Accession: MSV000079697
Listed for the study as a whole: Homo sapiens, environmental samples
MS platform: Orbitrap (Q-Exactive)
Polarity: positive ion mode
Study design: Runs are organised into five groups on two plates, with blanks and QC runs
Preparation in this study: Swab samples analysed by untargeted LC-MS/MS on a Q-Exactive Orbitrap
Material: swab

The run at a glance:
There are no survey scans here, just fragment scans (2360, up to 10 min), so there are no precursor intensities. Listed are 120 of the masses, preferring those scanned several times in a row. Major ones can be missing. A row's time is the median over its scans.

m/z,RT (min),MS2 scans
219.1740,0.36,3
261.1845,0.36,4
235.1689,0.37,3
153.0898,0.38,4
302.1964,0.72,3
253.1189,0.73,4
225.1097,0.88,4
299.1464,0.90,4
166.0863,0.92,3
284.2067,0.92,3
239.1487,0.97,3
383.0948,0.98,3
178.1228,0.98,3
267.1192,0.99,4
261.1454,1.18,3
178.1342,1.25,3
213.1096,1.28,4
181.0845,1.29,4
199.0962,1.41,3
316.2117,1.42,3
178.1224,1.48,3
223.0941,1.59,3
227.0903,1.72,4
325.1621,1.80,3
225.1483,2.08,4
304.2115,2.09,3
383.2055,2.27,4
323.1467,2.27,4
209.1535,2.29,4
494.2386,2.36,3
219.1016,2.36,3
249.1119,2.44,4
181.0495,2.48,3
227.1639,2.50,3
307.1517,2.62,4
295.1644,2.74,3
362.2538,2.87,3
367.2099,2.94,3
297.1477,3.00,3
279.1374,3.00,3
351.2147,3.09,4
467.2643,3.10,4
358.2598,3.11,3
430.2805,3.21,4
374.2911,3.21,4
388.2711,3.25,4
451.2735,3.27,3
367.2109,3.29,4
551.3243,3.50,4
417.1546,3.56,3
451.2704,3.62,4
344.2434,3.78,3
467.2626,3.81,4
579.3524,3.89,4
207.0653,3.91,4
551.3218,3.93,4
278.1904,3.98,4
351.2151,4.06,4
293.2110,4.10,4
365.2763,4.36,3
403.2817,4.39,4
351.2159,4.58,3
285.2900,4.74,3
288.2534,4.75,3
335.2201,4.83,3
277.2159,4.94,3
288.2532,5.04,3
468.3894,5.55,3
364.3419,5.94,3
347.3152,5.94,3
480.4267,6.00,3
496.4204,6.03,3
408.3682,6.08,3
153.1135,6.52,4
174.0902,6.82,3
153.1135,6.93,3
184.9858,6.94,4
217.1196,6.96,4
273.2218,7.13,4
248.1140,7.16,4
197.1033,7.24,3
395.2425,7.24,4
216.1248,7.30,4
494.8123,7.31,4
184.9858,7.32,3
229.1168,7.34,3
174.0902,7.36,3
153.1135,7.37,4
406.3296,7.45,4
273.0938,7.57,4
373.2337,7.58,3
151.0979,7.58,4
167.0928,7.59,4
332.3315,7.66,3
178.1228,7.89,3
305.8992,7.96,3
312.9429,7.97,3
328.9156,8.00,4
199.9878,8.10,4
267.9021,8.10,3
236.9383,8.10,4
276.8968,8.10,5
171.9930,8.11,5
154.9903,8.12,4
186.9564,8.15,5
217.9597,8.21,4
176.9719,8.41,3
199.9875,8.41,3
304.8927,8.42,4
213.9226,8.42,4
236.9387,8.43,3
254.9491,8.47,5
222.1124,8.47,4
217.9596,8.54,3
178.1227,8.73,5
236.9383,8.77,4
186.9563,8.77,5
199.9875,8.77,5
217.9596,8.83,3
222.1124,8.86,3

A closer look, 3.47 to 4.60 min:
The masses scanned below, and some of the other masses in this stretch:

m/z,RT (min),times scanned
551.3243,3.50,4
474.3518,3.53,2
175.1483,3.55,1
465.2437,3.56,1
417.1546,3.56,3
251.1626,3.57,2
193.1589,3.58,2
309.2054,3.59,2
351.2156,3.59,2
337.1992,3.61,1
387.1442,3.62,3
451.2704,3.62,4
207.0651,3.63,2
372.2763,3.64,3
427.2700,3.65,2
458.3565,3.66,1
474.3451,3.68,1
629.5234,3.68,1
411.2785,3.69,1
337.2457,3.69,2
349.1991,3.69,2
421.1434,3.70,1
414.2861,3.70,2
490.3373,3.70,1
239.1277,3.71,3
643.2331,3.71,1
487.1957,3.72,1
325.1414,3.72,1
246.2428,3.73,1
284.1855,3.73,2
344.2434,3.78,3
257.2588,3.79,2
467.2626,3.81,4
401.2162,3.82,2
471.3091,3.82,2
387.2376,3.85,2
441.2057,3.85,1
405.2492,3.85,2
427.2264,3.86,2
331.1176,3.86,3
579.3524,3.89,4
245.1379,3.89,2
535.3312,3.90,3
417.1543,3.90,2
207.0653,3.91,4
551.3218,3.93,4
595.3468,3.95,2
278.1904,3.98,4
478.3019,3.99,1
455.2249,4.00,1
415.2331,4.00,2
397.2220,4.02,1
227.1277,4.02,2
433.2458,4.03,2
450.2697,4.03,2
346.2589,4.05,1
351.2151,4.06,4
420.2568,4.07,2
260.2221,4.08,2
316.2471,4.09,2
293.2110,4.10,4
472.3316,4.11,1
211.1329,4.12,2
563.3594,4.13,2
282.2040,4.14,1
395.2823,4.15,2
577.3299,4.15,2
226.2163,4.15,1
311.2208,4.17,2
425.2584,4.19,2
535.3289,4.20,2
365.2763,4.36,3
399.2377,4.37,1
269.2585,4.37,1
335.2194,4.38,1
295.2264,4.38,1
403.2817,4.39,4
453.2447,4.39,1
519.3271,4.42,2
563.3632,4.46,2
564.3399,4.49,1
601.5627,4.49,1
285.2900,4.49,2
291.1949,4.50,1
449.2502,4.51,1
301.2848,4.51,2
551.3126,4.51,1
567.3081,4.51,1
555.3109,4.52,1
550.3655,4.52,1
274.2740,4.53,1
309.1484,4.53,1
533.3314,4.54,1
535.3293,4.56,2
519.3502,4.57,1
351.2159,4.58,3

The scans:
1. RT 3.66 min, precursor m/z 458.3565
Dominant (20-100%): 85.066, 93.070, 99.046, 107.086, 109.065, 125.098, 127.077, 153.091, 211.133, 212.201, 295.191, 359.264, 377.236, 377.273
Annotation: Small ions: 109.065 C7H9O+, 107.086 C8H11+, 93.070 C7H9+.

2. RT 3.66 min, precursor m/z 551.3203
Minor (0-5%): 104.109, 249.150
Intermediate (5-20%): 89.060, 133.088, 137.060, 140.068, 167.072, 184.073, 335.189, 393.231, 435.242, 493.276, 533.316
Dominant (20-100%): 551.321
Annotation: Small ions: 89.060 C4H9O2+. Often a marker: 89.060 (polyethylene glycol unit); isomers are possible.

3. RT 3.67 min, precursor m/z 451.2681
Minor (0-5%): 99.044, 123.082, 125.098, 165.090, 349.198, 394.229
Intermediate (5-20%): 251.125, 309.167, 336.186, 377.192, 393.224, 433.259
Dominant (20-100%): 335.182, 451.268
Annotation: Precursor loses H2O to 433.259. Small ions: 99.044 C5H7O2+.

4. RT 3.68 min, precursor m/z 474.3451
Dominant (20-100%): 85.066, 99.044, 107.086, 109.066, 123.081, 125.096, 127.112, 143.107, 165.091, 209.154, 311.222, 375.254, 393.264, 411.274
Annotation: Small ions: 143.107 C8H15O2+, 127.112 C8H15O+, 125.096 C8H13O+, 123.081 C8H11O+, 107.086 C8H11+, 99.044 C5H7O2+.

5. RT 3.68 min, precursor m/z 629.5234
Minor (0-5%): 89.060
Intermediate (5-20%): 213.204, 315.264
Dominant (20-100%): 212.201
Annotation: Tentative composition C34H69N4O6+. Confidence 0.84.
Peaks:
- 212.201 C13H26NO+
- 315.264 C17H35N2O3+

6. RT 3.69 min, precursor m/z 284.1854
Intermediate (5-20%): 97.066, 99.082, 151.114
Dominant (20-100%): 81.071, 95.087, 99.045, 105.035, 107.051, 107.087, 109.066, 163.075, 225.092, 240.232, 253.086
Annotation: The ion is C15H26NO4+. This scan alone may not settle the call.

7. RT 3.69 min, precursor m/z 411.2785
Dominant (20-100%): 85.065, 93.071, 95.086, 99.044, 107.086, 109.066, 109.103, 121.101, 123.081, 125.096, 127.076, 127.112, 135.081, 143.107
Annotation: Small ions: 143.107 C8H15O2+, 135.081 C9H11O+, 127.112 C8H15O+, 127.076 C7H11O2+, 125.096 C8H13O+, 123.081 C8H11O+, 121.101 C9H13+, 107.086 C8H11+, 99.044 C5H7O2+, 95.086 C7H11+, 85.065 C5H9O+.

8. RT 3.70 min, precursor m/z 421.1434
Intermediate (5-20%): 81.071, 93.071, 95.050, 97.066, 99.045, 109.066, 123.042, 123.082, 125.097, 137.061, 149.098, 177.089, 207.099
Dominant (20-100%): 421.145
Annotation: Small ions: 125.097 C8H13O+.

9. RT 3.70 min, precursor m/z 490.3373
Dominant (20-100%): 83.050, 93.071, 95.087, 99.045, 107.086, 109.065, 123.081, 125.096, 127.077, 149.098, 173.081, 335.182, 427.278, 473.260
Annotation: Tentative composition C25H48NO8+.

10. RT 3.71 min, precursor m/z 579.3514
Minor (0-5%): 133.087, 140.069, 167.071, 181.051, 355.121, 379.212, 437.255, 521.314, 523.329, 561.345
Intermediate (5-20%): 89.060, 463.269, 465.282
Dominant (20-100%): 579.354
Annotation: Tentative composition C32H51O9+. This scan alone may not settle the call. Confidence 0.70.
Peaks:
- 167.071 C9H11O3+
- 379.212 C21H31O6+
- 437.255 C24H37O7+
- 463.269 C26H39O7+
- 521.314 C29H45O8+ (C3H6O lost)
- 523.329 C29H47O8+ (C3H4O lost)
- 561.345 C32H49O8+ (H2O lost)
- 579.354 C32H51O9+ precursor

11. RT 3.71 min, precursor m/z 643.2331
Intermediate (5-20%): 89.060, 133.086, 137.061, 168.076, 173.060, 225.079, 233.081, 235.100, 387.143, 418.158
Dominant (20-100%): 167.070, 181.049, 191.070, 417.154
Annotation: Small ions: 133.086 C6H13O3+, 89.060 C4H9O2+. Often a marker: 89.060 (polyethylene glycol unit); isomers are possible.

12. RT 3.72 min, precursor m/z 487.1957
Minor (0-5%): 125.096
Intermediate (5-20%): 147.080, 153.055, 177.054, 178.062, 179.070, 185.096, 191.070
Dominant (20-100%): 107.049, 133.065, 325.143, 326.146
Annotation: Tentative composition C26H31O9+. This scan alone may not settle the call. Confidence 0.73.
Peaks:
- 107.049 C7H7O+
- 125.096 C8H13O+
- 133.065 C9H9O+
- 147.080 C10H11O+
- 153.055 C8H9O3+
- 177.054 C10H9O3+
- 178.062 C10H10O3+•
- 179.070 C10H11O3+
- 185.096 C13H13O+
- 191.070 C11H11O3+
- 325.143 C20H21O4+

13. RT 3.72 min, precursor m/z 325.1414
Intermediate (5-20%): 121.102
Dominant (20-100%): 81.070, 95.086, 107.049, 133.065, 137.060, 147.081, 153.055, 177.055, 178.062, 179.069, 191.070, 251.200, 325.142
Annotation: Small ions: 153.055 C8H9O3+, 121.102 C9H13+, 107.049 C7H7O+, 95.086 C7H11+, 81.070 C6H9+.

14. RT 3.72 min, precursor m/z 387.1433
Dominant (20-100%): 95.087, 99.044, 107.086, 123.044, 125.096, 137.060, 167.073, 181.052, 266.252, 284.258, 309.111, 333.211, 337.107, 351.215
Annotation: Small ions: 125.096 C8H13O+, 123.044 C7H7O2+, 107.086 C8H11+, 99.044 C5H7O2+.

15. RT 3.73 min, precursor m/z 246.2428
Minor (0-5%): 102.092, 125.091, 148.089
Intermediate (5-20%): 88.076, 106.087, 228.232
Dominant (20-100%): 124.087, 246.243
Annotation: The ion is C14H32NO2+.

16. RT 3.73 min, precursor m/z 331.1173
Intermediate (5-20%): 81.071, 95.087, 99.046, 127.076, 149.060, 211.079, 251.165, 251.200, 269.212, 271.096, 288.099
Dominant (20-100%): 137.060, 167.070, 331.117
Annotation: The ion is C18H19O6+. This scan alone may not settle the call. Confidence 0.91.
Peaks:
- 127.076 C7H11O2+
- 137.060 C8H9O2+
- 149.060 C9H9O2+
- 167.070 C9H11O3+
- 271.096 C16H15O4+ (C2H4O2 lost)
- 288.099 C16H16O5+•
- 331.117 C18H19O6+ precursor

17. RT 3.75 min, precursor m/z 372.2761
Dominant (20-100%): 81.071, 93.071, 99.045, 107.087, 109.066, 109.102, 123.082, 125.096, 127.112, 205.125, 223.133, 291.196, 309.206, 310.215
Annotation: Tentative composition C20H38NO5+. This scan alone may not settle the call.

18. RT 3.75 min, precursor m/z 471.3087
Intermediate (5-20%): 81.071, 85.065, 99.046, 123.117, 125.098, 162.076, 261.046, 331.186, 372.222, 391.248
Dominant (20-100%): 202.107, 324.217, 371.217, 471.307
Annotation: Tentative composition C24H43N2O7+. This scan alone may not settle the call. Confidence 0.67.
Peaks:
- 81.071 C6H9+
- 85.065 C5H9O+
- 123.117 C9H15+
- 162.076 C6H12NO4+
- 202.107 C9H16NO4+
- 324.217 C18H30NO4+
- 331.186 C15H27N2O6+
- 371.217 C18H31N2O6+
- 391.248 C23H35O5+
- 471.307 C24H43N2O7+ precursor

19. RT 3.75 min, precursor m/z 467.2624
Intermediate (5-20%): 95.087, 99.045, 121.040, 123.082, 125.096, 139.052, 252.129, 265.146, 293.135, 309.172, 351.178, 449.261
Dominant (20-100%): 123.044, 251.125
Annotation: Tentative composition C25H39O8+. This scan alone may not settle the call.

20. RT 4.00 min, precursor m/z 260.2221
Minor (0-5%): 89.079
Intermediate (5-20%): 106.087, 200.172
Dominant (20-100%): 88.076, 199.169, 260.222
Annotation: Level 3: related to the [M+H]+ ion of Lauryl diethanolamide, CCCCCCCCCCCC(=O)N(CCO)CCO, with -C2H4 (-28.0313 Da). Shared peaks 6, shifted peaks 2. Formula C14H29NO3, [M+H]+. Suggests C2H4 fewer (chain two carbons shorter). Treat the relationship as a lead only.
Peaks:
- 88.076 C4H10NO+
- 106.087 C4H12NO2+
- 199.169 C12H23O2+ (C2H7NO lost)
- 260.222 C14H30NO3+ precursor

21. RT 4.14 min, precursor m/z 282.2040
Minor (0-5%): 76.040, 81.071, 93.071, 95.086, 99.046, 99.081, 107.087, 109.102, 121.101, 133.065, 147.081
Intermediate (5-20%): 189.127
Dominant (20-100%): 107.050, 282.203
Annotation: Comes out with scan 20, and the two masses fit one molecule, C14H29NO3, as [M+H]+ there and [M+Na]+ here. [M+Na]+ of C14H29NO3; best candidate, uncertain: N,N-bis(2-hydroxyethyl)decanamide, CCCCCCCCCC(=O)N(CCO)CCO. Confidence 0.65. Class: Fatty Acyls. Another ion of the same compound would help confirm this.
Peaks:
- 76.040 C2H6NO2+
- 81.071 C6H9+
- 95.086 C7H11+
- 99.081 C6H11O+
- 107.050 C7H7O+
- 109.102 C8H13+
- 121.101 C9H13+
- 282.203 C14H29NNaO3+ precursor

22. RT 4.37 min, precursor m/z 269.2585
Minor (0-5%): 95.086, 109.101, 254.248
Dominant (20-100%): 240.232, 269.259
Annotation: Tentative composition C16H33N2O+. Confidence 0.87.
Peaks:
- 95.086 C7H11+
- 109.101 C8H13+
- 240.232 C15H30NO+ (CH3N lost)
- 269.259 C16H33N2O+ precursor

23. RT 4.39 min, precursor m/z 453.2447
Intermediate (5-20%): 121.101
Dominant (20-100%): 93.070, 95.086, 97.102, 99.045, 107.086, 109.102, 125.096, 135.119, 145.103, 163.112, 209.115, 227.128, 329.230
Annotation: The ion is C22H38NaO8+. Another ion of the same compound would help confirm this. Confidence 0.94.
Peaks:
- 93.070 C7H9+
- 95.086 C7H11+
- 97.102 C7H13+
- 99.045 C5H7O2+
- 107.086 C8H11+
- 109.102 C8H13+
- 121.101 C9H13+
- 125.096 C8H13O+
- 163.112 C11H15O+
- 209.115 C10H18NaO3+
- 227.128 C12H19O4+
- 329.230 C16H34NaO5+

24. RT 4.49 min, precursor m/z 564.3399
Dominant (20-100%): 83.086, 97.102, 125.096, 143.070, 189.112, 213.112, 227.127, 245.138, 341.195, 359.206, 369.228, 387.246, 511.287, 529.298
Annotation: Tentative composition C27H50NO11+.
Peaks:
- 83.086 C6H11+
- 97.102 C7H13+
- 125.096 C8H13O+
- 143.070 C7H11O3+
- 189.112 C9H17O4+
- 213.112 C11H17O4+
- 227.127 C12H19O4+
- 245.138 C12H21O5+
- 341.195 C18H29O6+
- 359.206 C18H31O7+
- 369.228 C20H33O6+

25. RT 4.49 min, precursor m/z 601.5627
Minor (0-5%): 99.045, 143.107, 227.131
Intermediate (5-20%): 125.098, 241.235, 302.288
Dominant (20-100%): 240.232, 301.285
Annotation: Tentative composition C34H73N4O4+. Confidence 0.78.
Peaks:
- 99.045 C5H7O2+
- 143.107 C8H15O2+
- 240.232 C15H30NO+
- 301.285 C17H37N2O2+

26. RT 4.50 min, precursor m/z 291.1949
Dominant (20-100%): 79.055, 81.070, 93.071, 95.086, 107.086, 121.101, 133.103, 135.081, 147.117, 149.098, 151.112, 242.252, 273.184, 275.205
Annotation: Precursor loses H2O to 273.184. Small ions: 147.117 C11H15+, 135.081 C9H11O+, 121.101 C9H13+, 107.086 C8H11+, 95.086 C7H11+, 81.070 C6H9+, 79.055 C6H7+.

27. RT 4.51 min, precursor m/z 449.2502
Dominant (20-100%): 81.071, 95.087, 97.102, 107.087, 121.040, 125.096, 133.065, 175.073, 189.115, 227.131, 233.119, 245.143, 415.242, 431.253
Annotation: Tentative composition C23H38NaO7+. Another ion of the same compound would help confirm this.

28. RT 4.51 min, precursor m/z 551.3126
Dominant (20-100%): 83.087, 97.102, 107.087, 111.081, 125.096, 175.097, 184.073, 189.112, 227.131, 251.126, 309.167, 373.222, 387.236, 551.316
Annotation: Small ions: 125.096 C8H13O+, 111.081 C7H11O+, 97.102 C7H13+.

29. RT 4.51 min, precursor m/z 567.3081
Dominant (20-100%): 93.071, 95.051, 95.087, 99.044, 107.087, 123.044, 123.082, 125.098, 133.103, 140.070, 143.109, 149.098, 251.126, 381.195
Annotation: Small ions: 99.044 C5H7O2+.

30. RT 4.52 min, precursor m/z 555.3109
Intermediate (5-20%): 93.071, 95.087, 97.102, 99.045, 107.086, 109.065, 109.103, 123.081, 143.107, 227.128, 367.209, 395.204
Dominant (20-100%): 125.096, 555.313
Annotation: Tentative composition C27H48NaO10+. Another ion of the same compound would help confirm this.

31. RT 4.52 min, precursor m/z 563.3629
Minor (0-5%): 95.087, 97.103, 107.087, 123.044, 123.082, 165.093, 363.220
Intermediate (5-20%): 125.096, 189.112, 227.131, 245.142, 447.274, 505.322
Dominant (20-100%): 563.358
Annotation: Small ions: 125.096 C8H13O+.

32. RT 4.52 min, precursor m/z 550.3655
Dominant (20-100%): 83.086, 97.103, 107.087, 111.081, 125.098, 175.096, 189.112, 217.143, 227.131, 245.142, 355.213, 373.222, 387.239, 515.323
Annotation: Small ions: 111.081 C7H11O+, 83.086 C6H11+.

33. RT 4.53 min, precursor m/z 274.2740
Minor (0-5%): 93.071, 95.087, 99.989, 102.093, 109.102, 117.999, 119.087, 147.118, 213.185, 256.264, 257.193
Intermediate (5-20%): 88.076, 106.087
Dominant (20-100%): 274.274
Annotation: The ion is C16H36NO2+. Confidence 1.00.
Peaks:
- 93.071 C7H9+
- 109.102 C8H13+
- 256.264 C16H34NO+ (H2O lost)
- 274.274 C16H36NO2+ precursor

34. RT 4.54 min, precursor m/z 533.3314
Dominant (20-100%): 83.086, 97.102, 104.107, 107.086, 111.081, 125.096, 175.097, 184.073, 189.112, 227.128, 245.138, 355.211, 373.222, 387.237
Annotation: Small ions: 125.096 C8H13O+, 111.081 C7H11O+, 107.086 C8H11+, 104.107 C5H14NO+, 97.102 C7H13+, 83.086 C6H11+. Often a marker: 104.107 (choline); isomers are possible.

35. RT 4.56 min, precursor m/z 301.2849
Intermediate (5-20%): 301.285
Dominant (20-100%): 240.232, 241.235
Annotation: Likely lauramidopropyl dimethylamine oxide, CCCCCCCCCCCC(=O)NCCC[N+](C)(C)[O-] or a close isomer (C17H36N2O2, [M+H]+). Confidence 0.76. Class: Fatty Acyls.
Peaks:
- 240.232 C15H30NO+ (C2H7NO lost)
- 301.285 C17H37N2O2+ precursor

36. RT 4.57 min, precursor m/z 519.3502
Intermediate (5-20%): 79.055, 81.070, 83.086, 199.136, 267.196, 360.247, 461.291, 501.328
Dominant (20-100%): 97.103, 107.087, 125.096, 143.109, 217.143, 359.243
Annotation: Tentative composition C25H52NaO9+. Another ion of the same compound would help confirm this.

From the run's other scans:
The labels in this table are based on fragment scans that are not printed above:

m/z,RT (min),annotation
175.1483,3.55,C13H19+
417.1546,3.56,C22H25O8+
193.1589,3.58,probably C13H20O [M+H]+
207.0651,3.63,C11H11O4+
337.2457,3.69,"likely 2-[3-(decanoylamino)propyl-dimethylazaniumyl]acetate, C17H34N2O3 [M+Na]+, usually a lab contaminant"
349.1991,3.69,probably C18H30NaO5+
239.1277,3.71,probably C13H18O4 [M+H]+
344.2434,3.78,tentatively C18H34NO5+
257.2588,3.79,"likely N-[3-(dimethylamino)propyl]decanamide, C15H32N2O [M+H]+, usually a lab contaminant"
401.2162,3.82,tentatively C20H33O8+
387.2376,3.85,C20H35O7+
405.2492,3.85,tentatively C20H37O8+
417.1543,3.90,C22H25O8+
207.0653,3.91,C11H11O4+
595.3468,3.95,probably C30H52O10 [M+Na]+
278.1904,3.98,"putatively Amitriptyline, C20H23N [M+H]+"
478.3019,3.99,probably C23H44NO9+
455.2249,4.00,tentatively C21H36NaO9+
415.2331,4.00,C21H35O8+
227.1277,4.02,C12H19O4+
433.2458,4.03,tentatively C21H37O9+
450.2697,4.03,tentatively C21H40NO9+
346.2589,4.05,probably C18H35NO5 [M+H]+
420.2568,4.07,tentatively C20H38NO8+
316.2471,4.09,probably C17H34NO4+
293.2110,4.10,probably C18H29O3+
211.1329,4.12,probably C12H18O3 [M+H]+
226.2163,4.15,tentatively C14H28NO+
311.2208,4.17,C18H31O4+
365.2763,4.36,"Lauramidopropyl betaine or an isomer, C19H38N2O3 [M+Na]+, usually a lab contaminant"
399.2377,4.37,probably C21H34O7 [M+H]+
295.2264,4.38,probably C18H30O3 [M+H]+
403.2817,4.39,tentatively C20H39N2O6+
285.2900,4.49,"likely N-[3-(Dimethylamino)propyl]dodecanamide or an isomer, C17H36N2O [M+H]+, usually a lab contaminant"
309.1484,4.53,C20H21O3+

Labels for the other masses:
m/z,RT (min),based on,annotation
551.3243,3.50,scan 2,not assigned
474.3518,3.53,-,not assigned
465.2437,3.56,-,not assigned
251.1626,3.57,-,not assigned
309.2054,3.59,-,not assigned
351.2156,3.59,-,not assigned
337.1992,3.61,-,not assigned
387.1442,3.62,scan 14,not assigned
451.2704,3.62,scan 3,not assigned
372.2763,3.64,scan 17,tentatively C20H38NO5+
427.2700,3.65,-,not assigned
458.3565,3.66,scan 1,not assigned
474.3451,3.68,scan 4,not assigned
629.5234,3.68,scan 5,tentatively C34H69N4O6+
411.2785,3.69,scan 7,not assigned
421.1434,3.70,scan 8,not assigned
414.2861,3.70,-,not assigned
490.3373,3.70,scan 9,tentatively C25H48NO8+
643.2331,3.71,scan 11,not assigned
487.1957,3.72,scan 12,tentatively C26H31O9+
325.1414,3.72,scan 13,not assigned
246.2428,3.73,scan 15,probably C14H32NO2+
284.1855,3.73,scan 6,probably C15H26NO4+
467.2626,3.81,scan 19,tentatively C25H39O8+
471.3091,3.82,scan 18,tentatively C24H43N2O7+
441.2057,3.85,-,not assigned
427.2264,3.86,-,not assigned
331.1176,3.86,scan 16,probably C18H19O6+
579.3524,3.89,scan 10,tentatively C32H51O9+
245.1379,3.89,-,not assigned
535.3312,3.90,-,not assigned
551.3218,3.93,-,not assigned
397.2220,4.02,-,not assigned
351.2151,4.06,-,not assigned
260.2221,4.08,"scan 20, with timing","probably [M+H]+ of the molecule that gives 282.2040 (tentatively N,N-bis(2-hydroxyethyl)decanamide), usually a lab contaminant"
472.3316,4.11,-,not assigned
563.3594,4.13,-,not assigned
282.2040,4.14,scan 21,"tentatively N,N-bis(2-hydroxyethyl)decanamide, C14H29NO3 [M+Na]+, usually a lab contaminant"
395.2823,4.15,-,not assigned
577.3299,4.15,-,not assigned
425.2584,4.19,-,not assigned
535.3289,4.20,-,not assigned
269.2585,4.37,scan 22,tentatively C16H33N2O+
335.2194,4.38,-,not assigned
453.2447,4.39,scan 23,probably C22H38NaO8+
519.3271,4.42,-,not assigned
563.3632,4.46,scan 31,not assigned
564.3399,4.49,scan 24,tentatively C27H50NO11+
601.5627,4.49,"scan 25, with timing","probably [2M+H]+ of the molecule that gives 301.2848 (likely lauramidopropyl dimethylamine oxide or an isomer), usually a lab contaminant"
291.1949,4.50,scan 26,not assigned
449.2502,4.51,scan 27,tentatively C23H38NaO7+
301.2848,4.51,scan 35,"likely lauramidopropyl dimethylamine oxide or an isomer, C17H36N2O2 [M+H]+, usually a lab contaminant"
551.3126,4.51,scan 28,not assigned
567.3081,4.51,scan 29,not assigned
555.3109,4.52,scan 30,tentatively C27H48NaO10+
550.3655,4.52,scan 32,not assigned
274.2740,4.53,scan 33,C16H36NO2+
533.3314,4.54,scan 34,not assigned
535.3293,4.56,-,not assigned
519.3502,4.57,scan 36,tentatively C25H52NaO9+
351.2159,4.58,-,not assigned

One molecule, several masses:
- At 4.14 min, 2 masses probably come from one molecule, tentatively N,N-bis(2-hydroxyethyl)decanamide (C14H29NO3), usually a lab contaminant: 282.2040 [M+Na]+ and 260.2221 [M+H]+.
- At 4.51 min, 2 masses probably come from one molecule, likely lauramidopropyl dimethylamine oxide or an isomer (C17H36N2O2), usually a lab contaminant: 301.2848 [M+H]+ and 601.5627 [2M+H]+.